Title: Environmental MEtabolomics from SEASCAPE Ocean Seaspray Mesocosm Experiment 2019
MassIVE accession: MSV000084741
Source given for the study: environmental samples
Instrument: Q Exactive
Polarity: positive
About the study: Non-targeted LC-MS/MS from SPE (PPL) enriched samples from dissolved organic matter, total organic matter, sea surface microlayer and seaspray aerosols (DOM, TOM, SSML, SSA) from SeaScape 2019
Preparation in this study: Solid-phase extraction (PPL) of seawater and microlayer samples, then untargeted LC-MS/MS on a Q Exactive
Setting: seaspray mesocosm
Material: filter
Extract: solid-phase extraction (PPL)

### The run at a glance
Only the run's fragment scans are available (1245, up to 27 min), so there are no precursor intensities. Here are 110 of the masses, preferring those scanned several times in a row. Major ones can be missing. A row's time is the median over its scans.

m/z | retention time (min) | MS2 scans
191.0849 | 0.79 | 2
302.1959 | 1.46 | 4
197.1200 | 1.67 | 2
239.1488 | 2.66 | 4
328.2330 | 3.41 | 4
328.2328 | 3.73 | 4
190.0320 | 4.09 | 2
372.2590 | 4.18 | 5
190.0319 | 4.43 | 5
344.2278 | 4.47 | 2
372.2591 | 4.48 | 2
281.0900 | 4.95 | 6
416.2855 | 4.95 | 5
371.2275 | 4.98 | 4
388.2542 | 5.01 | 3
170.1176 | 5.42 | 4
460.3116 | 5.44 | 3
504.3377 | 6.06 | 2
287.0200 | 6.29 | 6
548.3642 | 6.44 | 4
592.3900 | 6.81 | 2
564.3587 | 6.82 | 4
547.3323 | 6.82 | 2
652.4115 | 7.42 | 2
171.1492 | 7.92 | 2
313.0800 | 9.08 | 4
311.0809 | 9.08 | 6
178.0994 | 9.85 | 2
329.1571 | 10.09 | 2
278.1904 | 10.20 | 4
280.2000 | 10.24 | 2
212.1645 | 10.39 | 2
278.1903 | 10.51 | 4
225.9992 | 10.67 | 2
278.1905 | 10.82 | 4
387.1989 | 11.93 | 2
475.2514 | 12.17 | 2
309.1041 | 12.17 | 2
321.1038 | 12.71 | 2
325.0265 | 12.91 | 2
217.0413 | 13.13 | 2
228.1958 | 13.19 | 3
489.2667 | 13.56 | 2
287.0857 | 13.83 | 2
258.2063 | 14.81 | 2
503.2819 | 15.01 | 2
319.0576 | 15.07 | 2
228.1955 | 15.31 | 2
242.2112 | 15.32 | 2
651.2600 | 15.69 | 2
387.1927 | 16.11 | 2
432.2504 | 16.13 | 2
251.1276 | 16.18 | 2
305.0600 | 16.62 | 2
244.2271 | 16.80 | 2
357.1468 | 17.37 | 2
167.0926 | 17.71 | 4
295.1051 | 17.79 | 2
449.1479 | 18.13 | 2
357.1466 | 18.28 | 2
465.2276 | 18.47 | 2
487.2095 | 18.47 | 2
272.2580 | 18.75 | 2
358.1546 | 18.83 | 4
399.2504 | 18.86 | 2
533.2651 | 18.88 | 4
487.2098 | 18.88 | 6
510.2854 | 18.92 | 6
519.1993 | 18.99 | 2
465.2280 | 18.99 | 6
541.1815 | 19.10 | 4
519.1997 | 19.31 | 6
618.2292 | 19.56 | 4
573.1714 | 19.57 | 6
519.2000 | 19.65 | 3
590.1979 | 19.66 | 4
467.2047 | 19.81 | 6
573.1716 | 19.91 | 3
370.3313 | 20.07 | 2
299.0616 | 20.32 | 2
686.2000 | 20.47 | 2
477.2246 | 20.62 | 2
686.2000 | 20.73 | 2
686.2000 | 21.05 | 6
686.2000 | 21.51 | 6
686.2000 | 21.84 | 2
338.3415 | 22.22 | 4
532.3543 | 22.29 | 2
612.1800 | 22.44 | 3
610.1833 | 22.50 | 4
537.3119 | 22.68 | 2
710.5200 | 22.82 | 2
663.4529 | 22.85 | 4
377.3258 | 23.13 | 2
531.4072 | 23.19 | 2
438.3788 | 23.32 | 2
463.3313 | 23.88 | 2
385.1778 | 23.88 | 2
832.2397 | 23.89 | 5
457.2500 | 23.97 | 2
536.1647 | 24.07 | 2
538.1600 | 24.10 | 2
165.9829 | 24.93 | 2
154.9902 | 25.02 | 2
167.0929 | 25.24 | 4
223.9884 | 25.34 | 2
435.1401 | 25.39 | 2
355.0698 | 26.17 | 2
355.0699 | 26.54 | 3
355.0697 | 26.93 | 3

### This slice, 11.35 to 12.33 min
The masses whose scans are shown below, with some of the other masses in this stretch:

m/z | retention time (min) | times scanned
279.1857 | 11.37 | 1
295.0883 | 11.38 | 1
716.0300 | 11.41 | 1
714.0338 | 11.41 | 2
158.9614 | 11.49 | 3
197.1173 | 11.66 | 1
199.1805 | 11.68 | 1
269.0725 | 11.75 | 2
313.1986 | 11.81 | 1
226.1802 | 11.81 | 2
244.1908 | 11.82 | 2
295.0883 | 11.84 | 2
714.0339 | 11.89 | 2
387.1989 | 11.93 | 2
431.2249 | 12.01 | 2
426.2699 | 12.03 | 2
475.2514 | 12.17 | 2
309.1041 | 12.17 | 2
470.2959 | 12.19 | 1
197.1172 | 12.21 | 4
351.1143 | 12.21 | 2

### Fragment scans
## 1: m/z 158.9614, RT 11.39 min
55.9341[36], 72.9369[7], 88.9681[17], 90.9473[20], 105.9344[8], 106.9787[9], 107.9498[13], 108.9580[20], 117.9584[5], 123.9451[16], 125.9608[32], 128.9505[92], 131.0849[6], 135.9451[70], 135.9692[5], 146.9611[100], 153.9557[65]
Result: Reads as salt cluster ion. Estimated probability 0.80.

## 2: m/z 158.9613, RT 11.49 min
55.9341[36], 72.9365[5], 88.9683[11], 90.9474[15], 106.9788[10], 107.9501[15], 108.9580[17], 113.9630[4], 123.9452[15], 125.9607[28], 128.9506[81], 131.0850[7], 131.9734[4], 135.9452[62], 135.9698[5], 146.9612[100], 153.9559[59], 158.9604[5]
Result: Reads as salt cluster ion. Estimated probability 0.80.

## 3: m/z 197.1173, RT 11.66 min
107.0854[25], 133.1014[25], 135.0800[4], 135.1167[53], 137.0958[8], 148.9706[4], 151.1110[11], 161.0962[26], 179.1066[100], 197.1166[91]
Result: Putatively Loliolide (C11H16O3, [M+H]+): CC1(C)CC(O)CC2(C)OC(=O)C=C12 Stereochemistry is not determined.
Annotated peaks: 107.0854 = C8H11+ (loss of C3H6O3); 133.1014 = C10H13+ (loss of CH2O2 + H2O); 135.0800 = C9H11O+ (loss of C2H6O2); 135.1167 = C10H15+ (loss of CH2O3); 137.0958 = C9H13O+ (loss of C2H4O2); 151.1110 = C10H15O+ (loss of CH2O2); 161.0962 = C11H13O+ (loss of 2 H2O); 179.1066 = C11H15O2+ (loss of H2O); 197.1166 = C11H17O3+ (precursor)

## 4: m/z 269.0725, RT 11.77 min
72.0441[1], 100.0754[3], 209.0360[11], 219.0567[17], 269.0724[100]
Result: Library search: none. Formula: undetermined. Fragments with one fitting formula: 100.0754 C5H10NO+, 72.0441 C3H6NO+.

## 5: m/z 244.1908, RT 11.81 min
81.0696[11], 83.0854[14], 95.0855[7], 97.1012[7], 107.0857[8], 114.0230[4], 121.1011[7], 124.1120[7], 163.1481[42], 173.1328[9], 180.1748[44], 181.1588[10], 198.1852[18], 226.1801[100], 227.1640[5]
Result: Likely formula C13H25NO3 ([M+H]+, ion C13H26NO3+). Estimated probability 0.95. Likely class: Fatty Acyls.
Chance of each structure for C13H25NO3 [M+H]+: 13-amino-13-oxotridecanoic acid, NC(=O)CCCCCCCCCCCC(=O)O (in silico), p=0.21; other, p=0.79
Annotated peaks: 81.0696 = C6H9+ (loss of C7H17NO3); 83.0854 = C6H11+ (loss of C7H15NO3); 95.0855 = C7H11+ (loss of C6H15NO3); 97.1012 = C7H13+ (loss of C6H13NO3); 107.0857 = C8H11+; 121.1011 = C9H13+; 124.1120 = C8H14N+ (loss of C5H12O3); 163.1481 = C12H19+; 173.1328 = C13H17+; 180.1748 = C12H22N+ (loss of CH2O2 + H2O); 181.1588 = C12H21O+ (loss of CH5NO2); 198.1852 = C12H24NO+ (loss of CH2O2); 226.1801 = C13H24NO2+ (loss of H2O); 227.1640 = C13H23O3+ (loss of NH3)

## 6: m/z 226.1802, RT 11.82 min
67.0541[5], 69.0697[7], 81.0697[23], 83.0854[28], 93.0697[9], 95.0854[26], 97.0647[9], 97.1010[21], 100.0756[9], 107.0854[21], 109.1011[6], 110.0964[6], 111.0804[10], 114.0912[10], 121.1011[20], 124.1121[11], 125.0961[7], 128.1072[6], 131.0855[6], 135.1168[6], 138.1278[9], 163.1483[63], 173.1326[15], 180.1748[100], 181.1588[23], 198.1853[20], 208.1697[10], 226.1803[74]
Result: Elutes with scan 5, and together they fit one molecule, C13H25NO3, as [M+H]+ there and [M+H-H2O]+ here. The ion is then C13H24NO2+.
Annotated peaks: 81.0697 = C6H9+ (loss of C7H15NO2); 83.0854 = C6H11+ (loss of C7H13NO2); 93.0697 = C7H9+ (loss of C6H15NO2); 95.0854 = C7H11+ (loss of C6H13NO2); 97.0647 = C6H9O+ (loss of C7H15NO); 97.1010 = C7H13+ (loss of C6H11NO2); 100.0756 = C5H10NO+ (loss of C8H14O); 107.0854 = C8H11+ (loss of C5H13NO2); 109.1011 = C8H13+ (loss of C5H11NO2); 110.0964 = C7H12N+ (loss of C6H12O2); 111.0804 = C7H11O+ (loss of C6H13NO); 114.0912 = C6H12NO+ (loss of C7H12O); 121.1011 = C9H13+ (loss of C4H11NO2); 124.1121 = C8H14N+ (loss of C5H10O2); 125.0961 = C8H13O+ (loss of C5H11NO); 128.1072 = C7H14NO+ (loss of C6H10O); 131.0855 = C10H11+; 135.1168 = C10H15+ (loss of C3H9NO2); 138.1278 = C9H16N+ (loss of C4H8O2); 163.1483 = C12H19+ (loss of CH5NO2); 173.1326 = C13H17+ (loss of 2 H2O + NH3); 180.1748 = C12H22N+ (loss of CH2O2); 181.1588 = C12H21O+ (loss of CH3NO); 208.1697 = C13H22NO+ (loss of H2O); 226.1803 = C13H24NO2+ (precursor)

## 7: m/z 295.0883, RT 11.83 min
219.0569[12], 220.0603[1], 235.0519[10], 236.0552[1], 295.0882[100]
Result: Tentatively O=P(Oc1ccccc1)(c1ccccc1)c1ccccc1 (C18H15O2P, [M+H]+). Estimated probability 0.54. Likely class: Benzene and substituted derivatives.
Chance of each structure for C18H15O2P [M+H]+: O=P(Oc1ccccc1)(c1ccccc1)c1ccccc1, p=0.54; other, p=0.46
Annotated peaks: 219.0569 = C12H12O2P+ (loss of C6H4); 295.0882 = C18H16O2P+ (precursor)

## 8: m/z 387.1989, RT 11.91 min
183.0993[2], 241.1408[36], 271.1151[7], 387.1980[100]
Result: Ion formula probably C17H32NaO8+. Estimated probability 0.77.
Annotated peaks: 183.0993 = C8H16NaO3+; 241.1408 = C11H22NaO4+ (loss of C6H10O4); 271.1151 = C11H20NaO6+ (loss of C6H12O2); 387.1980 = C17H32NaO8+ (precursor)

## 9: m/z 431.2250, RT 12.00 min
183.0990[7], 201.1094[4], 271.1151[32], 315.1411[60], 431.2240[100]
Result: Likely formula C19H36O9 ([M+Na]+, ion C19H36NaO9+). Estimated probability 0.85.
Annotated peaks: 183.0990 = C8H16NaO3+; 201.1094 = C8H18NaO4+; 271.1151 = C11H20NaO6+ (loss of C8H16O3); 315.1411 = C13H24NaO7+ (loss of C6H12O2); 431.2240 = C19H36NaO9+ (precursor)

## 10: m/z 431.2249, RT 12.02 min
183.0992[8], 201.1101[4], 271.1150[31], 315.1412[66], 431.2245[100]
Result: Likely formula C19H36O9 ([M+Na]+, ion C19H36NaO9+). Estimated probability 0.85.
Annotated peaks: 183.0992 = C8H16NaO3+; 201.1101 = C8H18NaO4+; 271.1150 = C11H20NaO6+ (loss of C8H16O3); 315.1412 = C13H24NaO7+ (loss of C6H12O2); 431.2245 = C19H36NaO9+ (precursor)

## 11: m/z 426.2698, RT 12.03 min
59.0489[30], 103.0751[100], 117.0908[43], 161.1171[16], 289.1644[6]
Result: Comes out with scan 9, and the two masses fit one molecule, C19H36O9, as [M+Na]+ there and [M+NH4]+ here. So this ion is probably C19H40NO9+.
Annotated peaks: 59.0489 = C3H7O+; 103.0751 = C5H11O2+; 117.0908 = C6H13O2+; 161.1171 = C8H17O3+

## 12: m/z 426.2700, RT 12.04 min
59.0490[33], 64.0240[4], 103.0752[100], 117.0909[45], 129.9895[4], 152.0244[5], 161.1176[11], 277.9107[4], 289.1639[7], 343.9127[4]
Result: Elutes with scan 9, and the two masses fit one molecule, C19H36O9, as [M+Na]+ there and [M+NH4]+ here. So this ion is probably C19H40NO9+.
Annotated peaks: 59.0490 = C3H7O+; 103.0752 = C5H11O2+; 117.0909 = C6H13O2+; 161.1176 = C8H17O3+

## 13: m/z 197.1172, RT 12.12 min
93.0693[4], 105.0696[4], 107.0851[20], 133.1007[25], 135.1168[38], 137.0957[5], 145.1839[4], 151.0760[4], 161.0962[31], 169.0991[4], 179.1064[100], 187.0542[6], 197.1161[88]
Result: Neutral formula C11H16O3 ([M+H]+); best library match Loliolide, SMILES CC1(C)CC(O)CC2(C)OC(=O)C=C12.
Annotated peaks: 93.0693 = C7H9+ (loss of C4H8O3); 105.0696 = C8H9+ (loss of C3H8O3); 107.0851 = C8H11+ (loss of C3H6O3); 133.1007 = C10H13+ (loss of CH2O2 + H2O); 135.1168 = C10H15+ (loss of CH2O3); 137.0957 = C9H13O+ (loss of C2H4O2); 151.0760 = C9H11O2+ (loss of C2H6O); 161.0962 = C11H13O+ (loss of 2 H2O); 179.1064 = C11H15O2+ (loss of H2O); 197.1161 = C11H17O3+ (precursor)

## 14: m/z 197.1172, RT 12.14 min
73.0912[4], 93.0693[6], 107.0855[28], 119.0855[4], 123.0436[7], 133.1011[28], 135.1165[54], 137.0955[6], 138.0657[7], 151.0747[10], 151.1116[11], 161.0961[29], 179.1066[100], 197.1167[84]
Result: Putatively Loliolide (C11H16O3, [M+H]+): CC1(C)CC(O)CC2(C)OC(=O)C=C12.
Annotated peaks: 93.0693 = C7H9+ (loss of C4H8O3); 107.0855 = C8H11+ (loss of C3H6O3); 119.0855 = C9H11+ (loss of C2H6O3); 123.0436 = C7H7O2+ (loss of C4H10O); 133.1011 = C10H13+ (loss of CH2O2 + H2O); 135.1165 = C10H15+ (loss of CH2O3); 137.0955 = C9H13O+ (loss of C2H4O2); 151.0747 = C9H11O2+ (loss of C2H6O); 151.1116 = C10H15O+ (loss of CH2O2); 161.0961 = C11H13O+ (loss of 2 H2O); 179.1066 = C11H15O2+ (loss of H2O); 197.1167 = C11H17O3+ (precursor)

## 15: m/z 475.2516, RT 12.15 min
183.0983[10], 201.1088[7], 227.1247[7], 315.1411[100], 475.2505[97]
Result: The ion is C21H40NaO10+. This ion alone may not settle the call. Estimated probability 0.95.
Annotated peaks: 183.0983 = C8H16NaO3+; 201.1088 = C8H18NaO4+; 227.1247 = C10H20NaO4+; 315.1411 = C13H24NaO7+ (loss of C8H16O3); 475.2505 = C21H40NaO10+ (precursor)

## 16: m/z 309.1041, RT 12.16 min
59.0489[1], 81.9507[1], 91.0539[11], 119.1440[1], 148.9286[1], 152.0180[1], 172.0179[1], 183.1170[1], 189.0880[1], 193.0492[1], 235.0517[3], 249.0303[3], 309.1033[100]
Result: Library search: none. Formula: undetermined. Fragments with one fitting formula: 91.0539 C7H7+, 59.0489 C3H7O+.

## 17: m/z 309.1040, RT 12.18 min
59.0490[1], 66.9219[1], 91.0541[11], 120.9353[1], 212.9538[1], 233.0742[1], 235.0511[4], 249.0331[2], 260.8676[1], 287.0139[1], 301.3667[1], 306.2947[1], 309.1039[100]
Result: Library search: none. Formula: undetermined. Fragments with one fitting formula: 91.0541 C7H7+, 59.0490 C3H7O+.

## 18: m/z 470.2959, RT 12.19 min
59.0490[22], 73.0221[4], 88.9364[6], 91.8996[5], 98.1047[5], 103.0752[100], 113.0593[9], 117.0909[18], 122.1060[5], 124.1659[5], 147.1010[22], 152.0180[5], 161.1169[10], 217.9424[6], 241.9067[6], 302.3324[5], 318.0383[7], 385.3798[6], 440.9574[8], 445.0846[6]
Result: The ion is C21H44NO10+. Estimated probability 0.97.
Annotated peaks: 59.0490 = C3H7O+; 103.0752 = C5H11O2+; 113.0593 = C6H9O2+; 117.0909 = C6H13O2+; 147.1010 = C7H15O3+; 152.0180 = C3H6NO6+; 161.1169 = C8H17O3+

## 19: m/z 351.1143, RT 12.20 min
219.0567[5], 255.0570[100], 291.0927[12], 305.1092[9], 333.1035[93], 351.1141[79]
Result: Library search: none. Candidate ion formulas, none certain: C21H20O3P+, score 0.17. Precursor loses H2O to 333.1035, C2H4O2 to 291.0927.

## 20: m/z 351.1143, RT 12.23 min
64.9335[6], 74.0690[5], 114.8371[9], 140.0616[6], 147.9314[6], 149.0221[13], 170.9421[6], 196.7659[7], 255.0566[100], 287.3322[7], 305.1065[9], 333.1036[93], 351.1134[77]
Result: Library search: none. Candidate ion formulas, none certain: C21H20O3P+, score 0.54; C22H20ClO2+, score 0.15. Precursor loses H2O to 333.1036.

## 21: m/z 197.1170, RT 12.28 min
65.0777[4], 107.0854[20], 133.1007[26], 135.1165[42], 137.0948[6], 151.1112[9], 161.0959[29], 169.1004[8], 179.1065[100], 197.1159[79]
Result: [M+H]+ of Loliolide (C11H16O3); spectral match. CC1(C)CC(O)CC2(C)OC(=O)C=C12.
Annotated peaks: 107.0854 = C8H11+ (loss of C3H6O3); 133.1007 = C10H13+ (loss of CH2O2 + H2O); 135.1165 = C10H15+ (loss of CH2O3); 151.1112 = C10H15O+ (loss of CH2O2); 161.0959 = C11H13O+ (loss of 2 H2O); 179.1065 = C11H15O2+ (loss of H2O); 197.1159 = C11H17O3+ (precursor)

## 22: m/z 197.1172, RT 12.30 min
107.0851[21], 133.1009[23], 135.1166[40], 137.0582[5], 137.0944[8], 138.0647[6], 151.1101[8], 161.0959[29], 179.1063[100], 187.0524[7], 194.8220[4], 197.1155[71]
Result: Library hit: Loliolide; C11H16O3; [M+H]+; CC1(C)CC(O)CC2(C)OC(=O)C=C12.
Annotated peaks: 107.0851 = C8H11+ (loss of C3H6O3); 133.1009 = C10H13+ (loss of CH2O2 + H2O); 135.1166 = C10H15+ (loss of CH2O3); 161.0959 = C11H13O+ (loss of 2 H2O); 179.1063 = C11H15O2+ (loss of H2O); 197.1155 = C11H17O3+ (precursor)

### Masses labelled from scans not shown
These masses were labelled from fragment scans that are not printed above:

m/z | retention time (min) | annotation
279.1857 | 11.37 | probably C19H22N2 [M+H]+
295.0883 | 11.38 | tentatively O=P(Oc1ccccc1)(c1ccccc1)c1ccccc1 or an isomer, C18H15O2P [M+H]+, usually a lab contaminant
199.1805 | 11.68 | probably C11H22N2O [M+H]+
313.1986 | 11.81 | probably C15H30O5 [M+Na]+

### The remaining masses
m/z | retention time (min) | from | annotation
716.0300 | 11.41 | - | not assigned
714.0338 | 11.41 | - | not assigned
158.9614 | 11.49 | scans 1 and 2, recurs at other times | probably a salt cluster ion (perhaps background, or a peak's tail)
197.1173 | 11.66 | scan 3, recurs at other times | putatively Loliolide, C11H16O3 [M+H]+ (perhaps background, or a peak's tail)
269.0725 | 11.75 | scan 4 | not assigned
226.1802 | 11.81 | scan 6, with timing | probably [M+H-H2O]+ of the molecule that gives 244.1908 (C13H25NO3)
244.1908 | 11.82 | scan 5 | probably C13H25NO3 [M+H]+
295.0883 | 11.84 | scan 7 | tentatively O=P(Oc1ccccc1)(c1ccccc1)c1ccccc1, C18H15O2P [M+H]+, usually a lab contaminant
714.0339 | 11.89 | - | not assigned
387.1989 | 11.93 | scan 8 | tentatively C17H32NaO8+
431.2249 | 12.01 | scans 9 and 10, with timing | probably [M+Na]+ of the molecule that gives 426.2699 (C19H36O9)
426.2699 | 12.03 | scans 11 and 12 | probably C19H36O9 [M+NH4]+
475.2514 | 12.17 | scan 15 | probably C21H40NaO10+
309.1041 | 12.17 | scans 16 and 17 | not assigned
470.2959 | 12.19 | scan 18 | C21H44NO10+
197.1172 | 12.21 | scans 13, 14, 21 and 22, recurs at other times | putatively Loliolide, C11H16O3 [M+H]+ (perhaps background, or a peak's tail)
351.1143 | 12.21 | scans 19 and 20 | not assigned

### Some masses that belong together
- At 11.82 min, 2 masses probably come from one molecule, C13H25NO3: 244.1908 [M+H]+ and 226.1802 [M+H-H2O]+.
- At 12.03 min, 2 masses probably come from one molecule, C19H36O9: 426.2699 [M+NH4]+ and 431.2249 [M+Na]+.